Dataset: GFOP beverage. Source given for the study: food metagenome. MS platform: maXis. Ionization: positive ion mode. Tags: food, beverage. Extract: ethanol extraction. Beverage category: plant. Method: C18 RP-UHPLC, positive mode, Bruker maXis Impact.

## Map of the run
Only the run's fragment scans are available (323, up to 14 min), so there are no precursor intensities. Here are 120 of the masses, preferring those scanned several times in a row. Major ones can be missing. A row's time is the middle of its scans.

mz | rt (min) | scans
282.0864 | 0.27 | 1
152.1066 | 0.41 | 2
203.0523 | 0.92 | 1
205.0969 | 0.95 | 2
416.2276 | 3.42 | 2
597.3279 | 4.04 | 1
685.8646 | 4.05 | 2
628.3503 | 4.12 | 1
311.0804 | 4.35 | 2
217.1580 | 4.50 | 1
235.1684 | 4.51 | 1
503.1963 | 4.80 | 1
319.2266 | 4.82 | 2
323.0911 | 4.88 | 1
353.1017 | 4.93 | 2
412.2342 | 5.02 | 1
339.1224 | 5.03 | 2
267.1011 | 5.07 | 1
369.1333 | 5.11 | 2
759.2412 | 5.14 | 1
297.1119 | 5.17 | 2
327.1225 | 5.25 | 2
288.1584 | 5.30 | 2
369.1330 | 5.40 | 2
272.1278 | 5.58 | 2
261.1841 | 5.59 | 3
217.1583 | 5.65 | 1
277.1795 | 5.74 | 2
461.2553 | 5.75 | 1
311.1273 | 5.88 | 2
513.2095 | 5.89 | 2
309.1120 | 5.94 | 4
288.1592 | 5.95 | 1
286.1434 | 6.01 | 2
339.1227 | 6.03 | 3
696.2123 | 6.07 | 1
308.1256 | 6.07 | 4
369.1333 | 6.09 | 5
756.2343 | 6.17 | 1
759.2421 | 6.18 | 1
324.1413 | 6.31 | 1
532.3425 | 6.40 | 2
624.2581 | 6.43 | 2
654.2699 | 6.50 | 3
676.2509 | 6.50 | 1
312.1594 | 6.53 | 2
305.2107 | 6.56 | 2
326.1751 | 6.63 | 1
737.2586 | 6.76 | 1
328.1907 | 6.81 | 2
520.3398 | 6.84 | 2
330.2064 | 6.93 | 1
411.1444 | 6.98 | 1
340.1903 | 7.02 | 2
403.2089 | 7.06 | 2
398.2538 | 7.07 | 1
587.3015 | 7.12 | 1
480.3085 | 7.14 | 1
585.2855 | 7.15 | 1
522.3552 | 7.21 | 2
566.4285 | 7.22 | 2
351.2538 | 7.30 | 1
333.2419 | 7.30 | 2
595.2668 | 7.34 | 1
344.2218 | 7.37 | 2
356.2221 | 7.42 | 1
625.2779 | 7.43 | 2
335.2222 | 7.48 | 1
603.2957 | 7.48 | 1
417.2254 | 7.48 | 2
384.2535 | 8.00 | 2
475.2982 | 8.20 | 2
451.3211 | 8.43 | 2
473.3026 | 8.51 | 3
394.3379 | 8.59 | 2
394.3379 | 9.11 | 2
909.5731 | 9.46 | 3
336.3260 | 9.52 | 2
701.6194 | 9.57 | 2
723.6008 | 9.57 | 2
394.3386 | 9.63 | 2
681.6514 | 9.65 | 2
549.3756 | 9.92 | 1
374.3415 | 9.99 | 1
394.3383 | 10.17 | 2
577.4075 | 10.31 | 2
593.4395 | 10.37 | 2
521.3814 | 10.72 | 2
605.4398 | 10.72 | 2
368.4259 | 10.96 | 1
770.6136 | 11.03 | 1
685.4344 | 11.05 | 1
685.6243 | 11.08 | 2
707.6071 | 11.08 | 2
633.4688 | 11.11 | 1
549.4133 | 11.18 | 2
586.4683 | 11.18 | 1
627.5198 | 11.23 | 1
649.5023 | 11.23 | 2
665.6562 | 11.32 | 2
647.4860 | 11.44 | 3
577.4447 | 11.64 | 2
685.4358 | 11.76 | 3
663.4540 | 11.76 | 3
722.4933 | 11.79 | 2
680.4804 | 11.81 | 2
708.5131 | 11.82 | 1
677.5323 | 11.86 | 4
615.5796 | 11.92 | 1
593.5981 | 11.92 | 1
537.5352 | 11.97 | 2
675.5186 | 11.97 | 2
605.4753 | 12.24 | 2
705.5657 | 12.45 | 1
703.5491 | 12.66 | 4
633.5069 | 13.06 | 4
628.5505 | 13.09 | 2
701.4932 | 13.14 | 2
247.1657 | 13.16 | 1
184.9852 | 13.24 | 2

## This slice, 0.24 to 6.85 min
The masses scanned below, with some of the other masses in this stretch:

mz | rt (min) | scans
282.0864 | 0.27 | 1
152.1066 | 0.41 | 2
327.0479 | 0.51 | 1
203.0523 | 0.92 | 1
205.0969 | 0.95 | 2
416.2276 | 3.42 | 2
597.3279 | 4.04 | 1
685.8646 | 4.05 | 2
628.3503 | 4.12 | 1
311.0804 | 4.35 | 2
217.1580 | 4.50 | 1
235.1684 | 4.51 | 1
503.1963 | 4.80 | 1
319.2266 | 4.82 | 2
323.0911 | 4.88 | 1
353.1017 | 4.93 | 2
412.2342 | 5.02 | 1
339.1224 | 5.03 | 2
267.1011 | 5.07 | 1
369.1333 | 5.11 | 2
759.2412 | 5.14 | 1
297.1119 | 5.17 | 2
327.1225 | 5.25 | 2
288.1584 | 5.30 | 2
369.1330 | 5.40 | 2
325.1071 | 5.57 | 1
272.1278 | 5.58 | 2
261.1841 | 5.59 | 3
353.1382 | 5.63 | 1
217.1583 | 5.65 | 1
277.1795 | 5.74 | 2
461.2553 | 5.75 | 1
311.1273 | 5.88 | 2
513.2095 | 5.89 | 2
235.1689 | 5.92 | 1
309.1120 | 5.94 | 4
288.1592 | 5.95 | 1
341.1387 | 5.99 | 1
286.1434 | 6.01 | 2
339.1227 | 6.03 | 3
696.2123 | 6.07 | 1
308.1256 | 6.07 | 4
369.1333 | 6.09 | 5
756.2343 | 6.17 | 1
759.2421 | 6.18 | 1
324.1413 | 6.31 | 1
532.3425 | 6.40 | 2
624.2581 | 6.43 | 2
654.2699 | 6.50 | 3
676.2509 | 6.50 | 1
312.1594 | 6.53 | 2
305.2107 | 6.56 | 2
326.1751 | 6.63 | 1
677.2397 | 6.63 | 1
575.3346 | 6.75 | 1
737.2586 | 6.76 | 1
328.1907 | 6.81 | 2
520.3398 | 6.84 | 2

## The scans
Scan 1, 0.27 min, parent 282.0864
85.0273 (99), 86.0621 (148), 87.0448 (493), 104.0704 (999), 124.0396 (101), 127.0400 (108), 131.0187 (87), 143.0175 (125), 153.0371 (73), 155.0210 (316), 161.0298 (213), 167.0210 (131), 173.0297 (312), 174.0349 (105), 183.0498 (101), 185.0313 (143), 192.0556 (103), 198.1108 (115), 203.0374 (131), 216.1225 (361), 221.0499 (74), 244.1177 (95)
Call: Fragments with one fitting formula: 124.0396 C6H6NO2+, 104.0704 C4H10NO2+, 85.0273 C4H5O2+.

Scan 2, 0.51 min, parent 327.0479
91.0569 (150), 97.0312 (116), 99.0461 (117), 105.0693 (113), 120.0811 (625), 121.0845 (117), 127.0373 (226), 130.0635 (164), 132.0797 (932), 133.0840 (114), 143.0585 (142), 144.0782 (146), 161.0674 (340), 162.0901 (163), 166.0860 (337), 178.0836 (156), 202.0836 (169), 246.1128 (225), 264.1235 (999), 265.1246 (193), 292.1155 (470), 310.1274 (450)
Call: Fragments with one fitting formula: 120.0811 C8H10N+, 105.0693 C8H9+. Often a marker: 120.0811 (phenylalanine immonium); isomers are possible.

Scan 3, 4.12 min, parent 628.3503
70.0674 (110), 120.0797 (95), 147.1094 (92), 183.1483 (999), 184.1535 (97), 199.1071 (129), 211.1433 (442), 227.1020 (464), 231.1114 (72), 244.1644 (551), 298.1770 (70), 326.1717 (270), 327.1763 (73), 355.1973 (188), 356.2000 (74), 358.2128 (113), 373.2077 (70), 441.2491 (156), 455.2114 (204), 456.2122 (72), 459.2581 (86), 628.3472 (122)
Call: Fragments with one fitting formula: 120.0797 C8H10N+.

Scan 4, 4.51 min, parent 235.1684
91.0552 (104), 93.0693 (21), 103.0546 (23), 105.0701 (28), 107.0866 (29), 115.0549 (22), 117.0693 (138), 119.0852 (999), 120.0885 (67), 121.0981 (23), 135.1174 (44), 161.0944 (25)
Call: C15H23O2+; most likely C15H22O2 as [M+H]+. No structure assigned.
Assigned peaks:
  135.1174: C10H15+
  119.0852: C9H11+
  117.0693: C9H9+

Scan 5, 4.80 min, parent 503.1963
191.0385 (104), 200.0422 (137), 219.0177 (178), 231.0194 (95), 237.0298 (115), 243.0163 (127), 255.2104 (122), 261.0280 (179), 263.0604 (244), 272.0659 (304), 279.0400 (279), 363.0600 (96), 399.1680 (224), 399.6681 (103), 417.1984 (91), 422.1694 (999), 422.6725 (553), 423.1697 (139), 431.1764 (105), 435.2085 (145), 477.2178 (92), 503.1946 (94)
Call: Unknown.

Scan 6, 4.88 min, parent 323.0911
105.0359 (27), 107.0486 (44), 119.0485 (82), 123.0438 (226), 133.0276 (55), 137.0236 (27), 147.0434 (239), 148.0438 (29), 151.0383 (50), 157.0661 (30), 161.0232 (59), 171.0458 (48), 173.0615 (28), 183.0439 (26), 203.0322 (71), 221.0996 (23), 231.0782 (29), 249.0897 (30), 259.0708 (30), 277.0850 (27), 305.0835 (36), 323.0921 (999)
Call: C19H15O5+; most likely C19H14O5 as [M+H]+. No structure assigned.
Assigned peaks:
  323.0921: C19H15O5+ (precursor)
  277.0850: C18H13O3+ (CH2O2 lost)
  249.0897: C17H13O2+ (C2H2O3 lost)
  203.0322: C11H7O4+
  183.0439: C12H7O2+
  161.0232: C9H5O3+
  151.0383: C8H7O3+
  147.0434: C9H7O2+
  137.0236: C7H5O3+
  133.0276: C8H5O2+
  123.0438: C7H7O2+
  119.0485: C8H7O+
  107.0486: C7H7O+

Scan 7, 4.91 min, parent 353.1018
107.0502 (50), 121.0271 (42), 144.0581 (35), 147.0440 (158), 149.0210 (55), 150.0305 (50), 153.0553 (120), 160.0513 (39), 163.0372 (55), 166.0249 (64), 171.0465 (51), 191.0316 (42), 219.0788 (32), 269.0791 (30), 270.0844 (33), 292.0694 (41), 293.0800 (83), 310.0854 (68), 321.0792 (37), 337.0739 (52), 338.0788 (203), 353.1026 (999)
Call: Neutral losses: C2H4O2 to 293.0800.

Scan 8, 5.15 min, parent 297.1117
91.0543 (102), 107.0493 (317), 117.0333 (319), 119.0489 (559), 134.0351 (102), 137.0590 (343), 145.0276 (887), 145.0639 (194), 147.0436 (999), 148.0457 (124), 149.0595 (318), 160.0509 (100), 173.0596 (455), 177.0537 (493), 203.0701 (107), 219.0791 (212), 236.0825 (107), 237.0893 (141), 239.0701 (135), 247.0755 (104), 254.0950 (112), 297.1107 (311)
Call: Likely COc1cc(C=CC(=O)C=Cc2ccc(O)cc2)ccc1O (C18H16O4, [M+H]+).
Assigned peaks:
  297.1107: C18H17O4+ (precursor)
  247.0755: C17H11O2+
  239.0701: C15H11O3+ (C3H6O lost)
  237.0893: C16H13O2+ (C2H4O2 lost)
  236.0825: C16H12O2+•
  219.0791: C16H11O+ (C2H6O3 lost)
  203.0701: C12H11O3+ from *C=CC(=O)C=Cc1ccc(O)c(OC)c1
  177.0537: C10H9O3+ feruloyl acylium
  173.0596: C11H9O2+ from *C=CC(=O)C=Cc1ccc(O)cc1
  149.0595: C9H9O2+
  147.0436: C9H7O2+ coumaroyl acylium
  145.0639: C10H9O+
  145.0276: C9H5O2+
  137.0590: C8H9O2+
  134.0351: C8H6O2+•
  119.0489: C8H7O+ from *C=Cc1ccc(O)cc1
  117.0333: C8H5O+
  107.0493: C7H7O+
  91.0543: C7H7+ benzyl/tropylium
Candidates for C18H16O4 [M+H]+, with the chance of each:
  COc1cc(C=CC(=O)C=Cc2ccc(O)cc2)ccc1O: 0.72
  something else: 0.28

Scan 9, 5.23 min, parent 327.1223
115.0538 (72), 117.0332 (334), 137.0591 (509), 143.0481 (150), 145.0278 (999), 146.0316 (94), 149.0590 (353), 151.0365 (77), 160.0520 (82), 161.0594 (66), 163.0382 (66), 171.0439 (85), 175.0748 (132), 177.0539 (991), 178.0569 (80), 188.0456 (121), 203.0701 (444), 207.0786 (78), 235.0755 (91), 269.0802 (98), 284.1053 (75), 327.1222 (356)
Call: [M+H]+ of C19H18O5; best candidate, uncertain: 1,5-Bis(4-hydroxy-3-methoxyphenyl)-1,4-pentadien-3-one, COc1cc(C=CC(=O)C=Cc2ccc(O)c(OC)c2)ccc1O. Class: Cinnamic acids and derivatives.
Assigned peaks:
  327.1222: C19H19O5+ (precursor)
  269.0802: C16H13O4+ (C3H6O lost)
  235.0755: C16H11O2+ (C3H8O3 lost)
  203.0701: C12H11O3+
  188.0456: C11H8O3+•
  177.0539: C10H9O3+
  175.0748: C11H11O2+
  171.0439: C11H7O2+
  163.0382: C9H7O3+
  161.0594: C10H9O2+
  149.0590: C9H9O2+
  145.0278: C9H5O2+
  143.0481: C10H7O+
  137.0591: C8H9O2+
  117.0332: C8H5O+
  115.0538: C9H7+
Candidates for C19H18O5 [M+H]+, with the chance of each:
  1,5-Bis(4-hydroxy-3-methoxyphenyl)-1,4-pentadien-3-one, COc1cc(C=CC(=O)C=Cc2ccc(O)c(OC)c2)ccc1O: 0.58
  1,5-bis(2-hydroxy-5-methoxyphenyl)penta-1,4-dien-3-one, COc1ccc(O)c(C=CC(=O)C=Cc2cc(OC)ccc2O)c1: 0.09
  something else: 0.33

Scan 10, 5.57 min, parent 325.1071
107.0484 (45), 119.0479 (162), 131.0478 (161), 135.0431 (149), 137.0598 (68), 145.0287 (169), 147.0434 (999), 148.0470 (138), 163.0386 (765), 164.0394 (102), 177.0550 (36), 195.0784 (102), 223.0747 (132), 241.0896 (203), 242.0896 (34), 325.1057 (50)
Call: [M+H]+ of C19H16O5; best candidate, uncertain: O=C(C=Cc1ccc(O)cc1)CC(=O)C=Cc1ccc(O)c(O)c1.
Assigned peaks:
  325.1057: C19H17O5+ (precursor)
  223.0747: C15H11O2+
  163.0386: C9H7O3+
  147.0434: C9H7O2+
  145.0287: C9H5O2+
  137.0598: C8H9O2+
  135.0431: C8H7O2+
  131.0478: C9H7O+
  119.0479: C8H7O+
  107.0484: C7H7O+
Candidates for C19H16O5 [M+H]+, with the chance of each:
  O=C(C=Cc1ccc(O)cc1)CC(=O)C=Cc1ccc(O)c(O)c1: 0.52
  O=C(C=Cc1ccccc1O)C=C(O)C=Cc1ccc(O)c(O)c1: 0.06
  O=C(C=Cc1ccc(O)cc1)CC(=O)C=Cc1c(O)cccc1O: 0.04
  something else: 0.38

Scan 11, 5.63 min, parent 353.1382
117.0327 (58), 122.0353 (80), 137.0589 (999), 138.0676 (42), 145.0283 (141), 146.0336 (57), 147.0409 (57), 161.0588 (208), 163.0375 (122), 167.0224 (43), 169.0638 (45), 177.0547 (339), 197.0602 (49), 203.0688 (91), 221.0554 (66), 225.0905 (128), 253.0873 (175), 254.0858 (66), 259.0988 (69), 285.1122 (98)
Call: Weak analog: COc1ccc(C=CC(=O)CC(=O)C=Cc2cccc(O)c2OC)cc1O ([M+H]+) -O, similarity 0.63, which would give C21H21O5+.

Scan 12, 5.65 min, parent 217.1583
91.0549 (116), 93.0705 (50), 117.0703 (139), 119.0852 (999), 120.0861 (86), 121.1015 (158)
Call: Tentatively ar-Turmerone, CC(C)=CC(=O)CC(C)c1ccc(C)cc1 or a related isomer (C15H20O, [M+H]+).
Assigned peaks:
  121.1015: C9H13+ (C6H8O lost)
  119.0852: C9H11+ (C6H10O lost)
  117.0703: C9H9+
  93.0705: C7H9+
  91.0549: C7H7+
Candidates for C15H20O [M+H]+, with the chance of each:
  ar-Turmerone, CC(C)=CC(=O)CC(C)c1ccc(C)cc1: 0.46
  something else: 0.54

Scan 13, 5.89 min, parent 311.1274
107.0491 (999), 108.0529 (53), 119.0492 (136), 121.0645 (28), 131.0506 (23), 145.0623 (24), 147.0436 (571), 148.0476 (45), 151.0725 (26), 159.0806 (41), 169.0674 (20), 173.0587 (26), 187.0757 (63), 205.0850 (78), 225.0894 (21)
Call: [M+H]+ of C19H18O4; best candidate, uncertain: 5-hydroxy-1,7-bis(4-hydroxyphenyl)hepta-4,6-dien-3-one, O=C(C=C(O)C=Cc1ccc(O)cc1)CCc1ccc(O)cc1.
Assigned peaks:
  205.0850: C12H13O3+
  187.0757: C12H11O2+
  159.0806: C11H11O+
  147.0436: C9H7O2+
  119.0492: C8H7O+
  107.0491: C7H7O+
Candidates for C19H18O4 [M+H]+, with the chance of each:
  5-hydroxy-1,7-bis(4-hydroxyphenyl)hepta-4,6-dien-3-one, O=C(C=C(O)C=Cc1ccc(O)cc1)CCc1ccc(O)cc1: 0.70
  O=C1C=C(c2ccc(O)cc2)OC(CCc2ccc(O)cc2)C1: 0.05
  something else: 0.25

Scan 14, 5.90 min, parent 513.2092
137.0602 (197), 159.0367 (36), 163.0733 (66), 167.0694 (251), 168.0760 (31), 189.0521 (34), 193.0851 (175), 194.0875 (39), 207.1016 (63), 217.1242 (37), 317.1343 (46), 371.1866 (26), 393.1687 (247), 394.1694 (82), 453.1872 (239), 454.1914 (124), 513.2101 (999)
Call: [M+Na]+ of C26H34O9; best candidate, uncertain: COc1cc(CCC(CC(CCc2cc(OC)c(O)c(OC)c2)OC(C)=O)OC(C)=O)ccc1O.
Assigned peaks:
  513.2101: C26H34NaO9+ (precursor)
  453.1872: C24H30NaO7+ (C2H4O2 lost)
  393.1687: C24H25O5+
  317.1343: C16H22NaO5+
  207.1016: C12H15O3+
  193.0851: C11H13O3+
  189.0521: C9H10NaO3+
  167.0694: C9H11O3+
  163.0733: C8H12NaO2+
  137.0602: C8H9O2+
Candidates for C26H34O9 [M+Na]+, with the chance of each:
  COc1cc(CCC(CC(CCc2cc(OC)c(O)c(OC)c2)OC(C)=O)OC(C)=O)ccc1O: 0.66
  something else: 0.34

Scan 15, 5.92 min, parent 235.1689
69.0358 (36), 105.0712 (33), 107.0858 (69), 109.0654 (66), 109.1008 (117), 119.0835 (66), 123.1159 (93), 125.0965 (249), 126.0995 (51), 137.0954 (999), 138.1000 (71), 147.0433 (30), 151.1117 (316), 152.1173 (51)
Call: C15H23O2+; most likely C15H22O2 as [M+H]+. No structure assigned.
Assigned peaks:
  151.1117: C10H15O+ (C5H8O lost)
  137.0954: C9H13O+ (C6H10O lost)
  125.0965: C8H13O+
  123.1159: C9H15+
  109.1008: C8H13+
  109.0654: C7H9O+
  107.0858: C8H11+
Candidates for C15H22O2 [M+H]+, with the chance of each:
  CC(C)=CC(=O)CC(C)C1CCC(C)=CC1=O: 0.29
  something else: 0.71

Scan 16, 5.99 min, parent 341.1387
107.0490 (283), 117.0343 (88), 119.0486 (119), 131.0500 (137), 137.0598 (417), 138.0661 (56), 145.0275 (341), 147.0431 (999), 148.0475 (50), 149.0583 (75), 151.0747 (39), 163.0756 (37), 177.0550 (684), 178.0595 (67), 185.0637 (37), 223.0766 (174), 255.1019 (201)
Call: [M+H]+ of C20H20O5; best candidate, uncertain: COc1cc(C=CC(=O)CC(=O)CCc2ccc(O)cc2)ccc1O.
Assigned peaks:
  255.1019: C16H15O3+ (C4H6O2 lost)
  177.0550: C10H9O3+
  149.0583: C9H9O2+
  147.0431: C9H7O2+
  145.0275: C9H5O2+
  137.0598: C8H9O2+
  119.0486: C8H7O+
  107.0490: C7H7O+
Candidates for C20H20O5 [M+H]+, with the chance of each:
  COc1cc(C=CC(=O)CC(=O)CCc2ccc(O)cc2)ccc1O: 0.52
  something else: 0.48

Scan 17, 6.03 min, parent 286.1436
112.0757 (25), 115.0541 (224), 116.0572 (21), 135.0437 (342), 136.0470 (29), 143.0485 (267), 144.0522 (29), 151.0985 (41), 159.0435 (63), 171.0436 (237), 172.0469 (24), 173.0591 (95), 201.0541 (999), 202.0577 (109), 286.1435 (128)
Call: Neutral formula C17H19NO3 ([M+H]+); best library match Piperine, SMILES O=C(C=CC=Cc1ccc2c(c1)OCO2)N1CCCCC1. A positional isomer or stereoisomer could give the same spectrum.
Assigned peaks:
  286.1435: C17H20NO3+ (precursor)
  201.0541: C12H9O3+ from *C(=O)C=CC=Cc1ccc2c(c1)OCO2
  173.0591: C11H9O2+ from *C=CC=Cc1ccc2c(c1)OCO2
  171.0436: C11H7O2+
  159.0435: C10H7O2+
  143.0485: C10H7O+
  135.0437: C8H7O2+
  115.0541: C9H7+
  112.0757: C6H10NO+ from *C(=O)N1CCCCC1

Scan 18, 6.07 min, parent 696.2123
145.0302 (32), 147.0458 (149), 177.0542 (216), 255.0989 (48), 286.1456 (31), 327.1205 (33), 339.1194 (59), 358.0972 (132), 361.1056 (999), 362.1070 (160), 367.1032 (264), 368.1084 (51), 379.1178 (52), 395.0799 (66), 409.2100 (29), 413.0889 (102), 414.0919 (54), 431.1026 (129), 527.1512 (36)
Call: Ion formula probably C31H38NO17+.
Assigned peaks:
  431.1026: C14H23O15+
  395.0799: C14H19O13+
  379.1178: C22H19O6+
  367.1032: C17H19O9+
  361.1056: C22H17O5+
  358.0972: C11H20NO12+
  177.0542: C10H9O3+

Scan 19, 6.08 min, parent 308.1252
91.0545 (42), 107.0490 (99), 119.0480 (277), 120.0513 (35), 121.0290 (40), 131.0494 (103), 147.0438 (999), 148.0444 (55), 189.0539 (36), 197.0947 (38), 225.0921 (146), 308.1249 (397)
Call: Appears at about the same time as scan 17, and together they fit one molecule, C17H19NO3, as [M+H]+ there and [M+Na]+ here. Likely Piperine, O=C(C=CC=Cc1ccc2c(c1)OCO2)N1CCCCC1 (C17H19NO3, [M+Na]+). Another ion of the same compound would help confirm this.
Assigned peaks:
  308.1249: C17H19NNaO3+ (precursor)
  147.0438: C9H7O2+ from *C=Cc1ccc2c(c1)OCO2
  131.0494: C9H7O+
  119.0480: C8H7O+
  107.0490: C7H7O+
  91.0545: C7H7+ benzyl/tropylium

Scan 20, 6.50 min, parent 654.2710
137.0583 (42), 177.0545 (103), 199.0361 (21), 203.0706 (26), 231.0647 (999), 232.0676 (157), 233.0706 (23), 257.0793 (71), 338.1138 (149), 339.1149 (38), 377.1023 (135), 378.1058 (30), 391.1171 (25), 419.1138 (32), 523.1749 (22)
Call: Formula candidates: C26H44N3O16+ 0.09.

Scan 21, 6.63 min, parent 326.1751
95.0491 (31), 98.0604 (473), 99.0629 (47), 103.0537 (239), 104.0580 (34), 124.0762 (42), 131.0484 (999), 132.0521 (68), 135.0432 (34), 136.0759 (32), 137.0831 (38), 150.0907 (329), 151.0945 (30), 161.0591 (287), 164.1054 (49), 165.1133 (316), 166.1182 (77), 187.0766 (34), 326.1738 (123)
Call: [M+H]+ of C20H23NO3; best candidate, uncertain: O=C(C=CC=CCCC=Cc1ccc2c(c1)OCO2)N1CCCC1.
Assigned peaks:
  326.1738: C20H24NO3+ (precursor)
  161.0591: C10H9O2+
  150.0907: C9H12NO+
  131.0484: C9H7O+
  124.0762: C7H10NO+
  103.0537: C8H7+
  98.0604: C5H8NO+
Candidates for C20H23NO3 [M+H]+, with the chance of each:
  O=C(C=CC=CCCC=Cc1ccc2c(c1)OCO2)N1CCCC1: 0.70
  something else: 0.30

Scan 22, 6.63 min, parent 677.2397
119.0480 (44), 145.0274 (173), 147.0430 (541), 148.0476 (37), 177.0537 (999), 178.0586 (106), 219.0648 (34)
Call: The ion is C40H37O10+.
Assigned peaks:
  177.0537: C10H9O3+
  147.0430: C9H7O2+
  145.0274: C9H5O2+
  119.0480: C8H7O+

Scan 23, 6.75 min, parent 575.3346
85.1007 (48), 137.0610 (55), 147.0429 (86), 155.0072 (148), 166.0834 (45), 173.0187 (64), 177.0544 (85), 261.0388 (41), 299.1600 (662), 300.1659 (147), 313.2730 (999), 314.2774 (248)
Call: The ion is C34H48NaO6+.
Assigned peaks:
  313.2730: C19H37O3+
  299.1600: C17H24NaO3+
  261.0388: C13H9O6+
  177.0544: C10H9O3+
  147.0429: C9H7O2+
  85.1007: C6H13+

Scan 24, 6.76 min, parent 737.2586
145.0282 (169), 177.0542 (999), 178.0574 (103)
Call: The ion is C42H41O12+.
Assigned peaks:
  177.0542: C10H9O3+
  145.0282: C9H5O2+

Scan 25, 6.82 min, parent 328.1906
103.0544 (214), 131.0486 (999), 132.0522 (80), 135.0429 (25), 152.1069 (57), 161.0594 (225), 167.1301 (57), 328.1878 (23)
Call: The ion is C20H26NO3+.
Assigned peaks:
  328.1878: C20H26NO3+ (precursor)
  161.0594: C10H9O2+
  152.1069: C9H14NO+
  131.0486: C9H7O+
  103.0544: C8H7+

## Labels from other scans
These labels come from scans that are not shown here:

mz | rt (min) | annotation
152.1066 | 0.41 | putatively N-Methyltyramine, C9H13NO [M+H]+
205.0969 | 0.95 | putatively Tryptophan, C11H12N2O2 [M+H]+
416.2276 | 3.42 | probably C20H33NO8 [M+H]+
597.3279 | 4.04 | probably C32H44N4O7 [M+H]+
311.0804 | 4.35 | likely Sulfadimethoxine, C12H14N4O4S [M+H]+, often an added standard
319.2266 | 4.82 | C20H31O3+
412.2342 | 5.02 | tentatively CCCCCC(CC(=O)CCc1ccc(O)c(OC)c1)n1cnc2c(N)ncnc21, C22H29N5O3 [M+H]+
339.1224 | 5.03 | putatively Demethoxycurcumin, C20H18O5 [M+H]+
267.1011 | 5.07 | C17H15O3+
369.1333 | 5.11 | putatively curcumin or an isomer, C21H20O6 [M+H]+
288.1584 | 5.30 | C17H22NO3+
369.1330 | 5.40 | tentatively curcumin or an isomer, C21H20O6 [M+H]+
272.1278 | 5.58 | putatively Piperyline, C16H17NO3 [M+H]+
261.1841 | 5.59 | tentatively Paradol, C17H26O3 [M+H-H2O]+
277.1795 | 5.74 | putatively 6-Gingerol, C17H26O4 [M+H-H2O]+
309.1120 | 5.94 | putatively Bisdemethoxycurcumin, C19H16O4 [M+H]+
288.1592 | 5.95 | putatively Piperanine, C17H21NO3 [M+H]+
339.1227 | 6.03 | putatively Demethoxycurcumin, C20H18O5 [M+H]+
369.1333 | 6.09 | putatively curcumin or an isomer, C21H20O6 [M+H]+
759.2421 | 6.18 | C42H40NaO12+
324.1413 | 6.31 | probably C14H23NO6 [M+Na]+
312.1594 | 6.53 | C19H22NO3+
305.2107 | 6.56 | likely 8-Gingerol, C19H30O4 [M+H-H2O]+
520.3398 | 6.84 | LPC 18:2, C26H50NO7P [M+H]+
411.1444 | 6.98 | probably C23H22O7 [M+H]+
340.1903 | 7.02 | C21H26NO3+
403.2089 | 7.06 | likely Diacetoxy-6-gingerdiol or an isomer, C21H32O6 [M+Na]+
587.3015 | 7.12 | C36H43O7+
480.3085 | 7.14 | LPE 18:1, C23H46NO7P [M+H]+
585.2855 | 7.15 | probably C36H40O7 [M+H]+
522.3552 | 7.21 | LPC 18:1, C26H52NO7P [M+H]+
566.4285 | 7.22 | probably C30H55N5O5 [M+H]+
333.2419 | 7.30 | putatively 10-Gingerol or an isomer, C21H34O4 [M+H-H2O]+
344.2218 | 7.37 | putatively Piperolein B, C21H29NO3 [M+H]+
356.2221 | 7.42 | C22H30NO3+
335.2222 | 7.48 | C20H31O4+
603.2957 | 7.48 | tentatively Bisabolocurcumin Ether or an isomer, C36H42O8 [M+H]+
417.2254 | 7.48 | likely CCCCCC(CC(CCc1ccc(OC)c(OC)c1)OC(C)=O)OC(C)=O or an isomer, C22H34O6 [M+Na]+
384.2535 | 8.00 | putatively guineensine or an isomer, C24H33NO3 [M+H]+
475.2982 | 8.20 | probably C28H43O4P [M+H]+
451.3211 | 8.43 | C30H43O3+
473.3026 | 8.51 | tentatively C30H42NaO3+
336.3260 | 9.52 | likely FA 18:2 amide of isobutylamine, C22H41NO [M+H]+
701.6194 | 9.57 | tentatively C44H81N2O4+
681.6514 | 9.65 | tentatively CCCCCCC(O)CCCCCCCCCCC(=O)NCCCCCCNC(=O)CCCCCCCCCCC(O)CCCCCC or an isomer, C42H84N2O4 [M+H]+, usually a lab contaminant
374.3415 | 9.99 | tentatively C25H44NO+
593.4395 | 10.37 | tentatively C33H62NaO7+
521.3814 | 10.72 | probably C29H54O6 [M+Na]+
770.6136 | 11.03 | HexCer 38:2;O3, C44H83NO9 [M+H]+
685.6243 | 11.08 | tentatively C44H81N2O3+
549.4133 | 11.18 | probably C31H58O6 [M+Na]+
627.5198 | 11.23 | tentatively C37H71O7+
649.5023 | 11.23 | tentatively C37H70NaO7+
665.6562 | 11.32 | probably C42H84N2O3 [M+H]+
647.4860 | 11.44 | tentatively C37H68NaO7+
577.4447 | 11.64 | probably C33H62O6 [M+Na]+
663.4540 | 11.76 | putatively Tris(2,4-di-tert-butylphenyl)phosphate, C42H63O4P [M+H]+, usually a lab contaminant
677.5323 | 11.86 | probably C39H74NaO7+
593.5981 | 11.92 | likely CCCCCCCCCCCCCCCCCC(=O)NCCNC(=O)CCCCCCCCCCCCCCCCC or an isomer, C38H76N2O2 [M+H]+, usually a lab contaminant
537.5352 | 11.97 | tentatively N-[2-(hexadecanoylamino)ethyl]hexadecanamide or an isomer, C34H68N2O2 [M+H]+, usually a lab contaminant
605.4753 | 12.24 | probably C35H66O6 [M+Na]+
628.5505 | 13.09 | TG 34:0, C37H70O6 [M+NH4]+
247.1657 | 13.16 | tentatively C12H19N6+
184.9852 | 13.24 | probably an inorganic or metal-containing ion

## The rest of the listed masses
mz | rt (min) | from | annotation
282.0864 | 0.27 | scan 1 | unknown
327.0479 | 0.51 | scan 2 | unknown
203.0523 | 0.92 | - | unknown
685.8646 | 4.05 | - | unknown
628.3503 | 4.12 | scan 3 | unknown
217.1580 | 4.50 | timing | probably [M+H-H2O]+ of the molecule that gives 235.1684 (C15H22O2)
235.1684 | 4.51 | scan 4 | probably C15H22O2 [M+H]+
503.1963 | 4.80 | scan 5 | unknown
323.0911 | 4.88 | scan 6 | probably C19H14O5 [M+H]+
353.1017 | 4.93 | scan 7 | unknown
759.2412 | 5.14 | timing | probably [2M+Na]+ of the molecule that gives 369.1333 (putatively curcumin or an isomer)
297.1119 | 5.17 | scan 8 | likely COc1cc(C=CC(=O)C=Cc2ccc(O)cc2)ccc1O, C18H16O4 [M+H]+
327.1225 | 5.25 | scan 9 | tentatively 1,5-Bis(4-hydroxy-3-methoxyphenyl)-1,4-pentadien-3-one, C19H18O5 [M+H]+
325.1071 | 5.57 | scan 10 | tentatively O=C(C=Cc1ccc(O)cc1)CC(=O)C=Cc1ccc(O)c(O)c1, C19H16O5 [M+H]+
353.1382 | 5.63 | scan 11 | unknown
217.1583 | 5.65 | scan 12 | tentatively ar-Turmerone or an isomer, C15H20O [M+H]+
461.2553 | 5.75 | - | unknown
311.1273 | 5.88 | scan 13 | tentatively 5-hydroxy-1,7-bis(4-hydroxyphenyl)hepta-4,6-dien-3-one, C19H18O4 [M+H]+
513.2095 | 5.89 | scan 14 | tentatively COc1cc(CCC(CC(CCc2cc(OC)c(O)c(OC)c2)OC(C)=O)OC(C)=O)ccc1O, C26H34O9 [M+Na]+
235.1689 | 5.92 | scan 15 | probably C15H22O2 [M+H]+
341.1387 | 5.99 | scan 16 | tentatively COc1cc(C=CC(=O)CC(=O)CCc2ccc(O)cc2)ccc1O, C20H20O5 [M+H]+
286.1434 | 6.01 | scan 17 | putatively Piperine, C17H19NO3 [M+H]+
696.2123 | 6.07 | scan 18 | tentatively C31H38NO17+
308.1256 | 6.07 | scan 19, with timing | probably [M+Na]+ of the molecule that gives 286.1434 (putatively Piperine)
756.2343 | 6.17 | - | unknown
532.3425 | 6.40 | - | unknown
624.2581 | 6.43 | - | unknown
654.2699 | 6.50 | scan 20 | unknown
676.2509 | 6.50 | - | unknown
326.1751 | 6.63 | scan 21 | tentatively O=C(C=CC=CCCC=Cc1ccc2c(c1)OCO2)N1CCCC1, C20H23NO3 [M+H]+
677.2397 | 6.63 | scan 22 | C40H37O10+
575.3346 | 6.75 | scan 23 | C34H48NaO6+
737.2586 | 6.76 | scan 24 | C42H41O12+
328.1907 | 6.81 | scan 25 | C20H26NO3+
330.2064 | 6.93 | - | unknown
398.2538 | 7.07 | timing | probably [M+NH4]+ of the molecule that gives 403.2089 (likely Diacetoxy-6-gingerdiol or an isomer)
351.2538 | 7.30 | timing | probably [M+H]+ of the molecule that gives 333.2419 (putatively 10-Gingerol or an isomer)
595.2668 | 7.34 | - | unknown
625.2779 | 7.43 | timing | probably [M+Na]+ of the molecule that gives 603.2957 (tentatively Bisabolocurcumin Ether or an isomer)
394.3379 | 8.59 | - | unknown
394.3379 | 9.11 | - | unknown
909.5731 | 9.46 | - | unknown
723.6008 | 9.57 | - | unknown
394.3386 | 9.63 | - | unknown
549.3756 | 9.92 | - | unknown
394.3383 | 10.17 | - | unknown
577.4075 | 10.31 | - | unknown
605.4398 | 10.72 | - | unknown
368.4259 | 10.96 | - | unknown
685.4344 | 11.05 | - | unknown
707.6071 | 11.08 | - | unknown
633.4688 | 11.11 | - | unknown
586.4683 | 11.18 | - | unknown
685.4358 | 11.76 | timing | probably [M+Na]+ of the molecule that gives 663.4540 (putatively Tris(2,4-di-tert-butylphenyl)phosphate), usually a lab contaminant
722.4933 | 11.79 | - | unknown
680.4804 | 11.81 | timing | probably [M+NH4]+ of the molecule that gives 663.4540 (putatively Tris(2,4-di-tert-butylphenyl)phosphate), usually a lab contaminant
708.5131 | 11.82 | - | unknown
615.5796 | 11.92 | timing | probably [M+Na]+ of the molecule that gives 593.5981 (C38H76N2O2), usually a lab contaminant
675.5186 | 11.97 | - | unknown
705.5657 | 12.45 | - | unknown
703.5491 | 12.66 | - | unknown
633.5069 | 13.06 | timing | probably [M+Na]+ of the molecule that gives 628.5505 (TG 34:0)
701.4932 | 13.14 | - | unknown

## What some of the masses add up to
- At 4.51 min, 2 masses probably come from one molecule, C15H22O2: 235.1684 [M+H]+ and 217.1580 [M+H-H2O]+.
- At 5.11 min, 2 masses probably come from one molecule, putatively curcumin or an isomer (C21H20O6): 369.1333 [M+H]+ and 759.2412 [2M+Na]+.
- At 6.01 min, 2 masses probably come from one molecule, putatively Piperine (C17H19NO3): 286.1434 [M+H]+ and 308.1256 [M+Na]+.
- At 7.06 min, 2 masses probably come from one molecule, likely Diacetoxy-6-gingerdiol or an isomer (C21H32O6): 403.2089 [M+Na]+ and 398.2538 [M+NH4]+.
- At 7.30 min, 2 masses probably come from one molecule, putatively 10-Gingerol or an isomer (C21H34O4): 333.2419 [M+H-H2O]+ and 351.2538 [M+H]+.
- At 7.48 min, 2 masses probably come from one molecule, tentatively Bisabolocurcumin Ether or an isomer (C36H42O8): 603.2957 [M+H]+ and 625.2779 [M+Na]+.
- At 11.76 min, 3 masses probably come from one molecule, putatively Tris(2,4-di-tert-butylphenyl)phosphate (C42H63O4P), usually a lab contaminant: 663.4540 [M+H]+, 685.4358 [M+Na]+ and 680.4804 [M+NH4]+.
- At 11.92 min, 2 masses probably come from one molecule, likely CCCCCCCCCCCCCCCCCC(=O)NCCNC(=O)CCCCCCCCCCCCCCCCC or an isomer (C38H76N2O2), usually a lab contaminant: 593.5981 [M+H]+ and 615.5796 [M+Na]+.
- At 13.09 min, 2 masses probably come from one molecule, TG 34:0 (C37H70O6): 628.5505 [M+NH4]+ and 633.5069 [M+Na]+.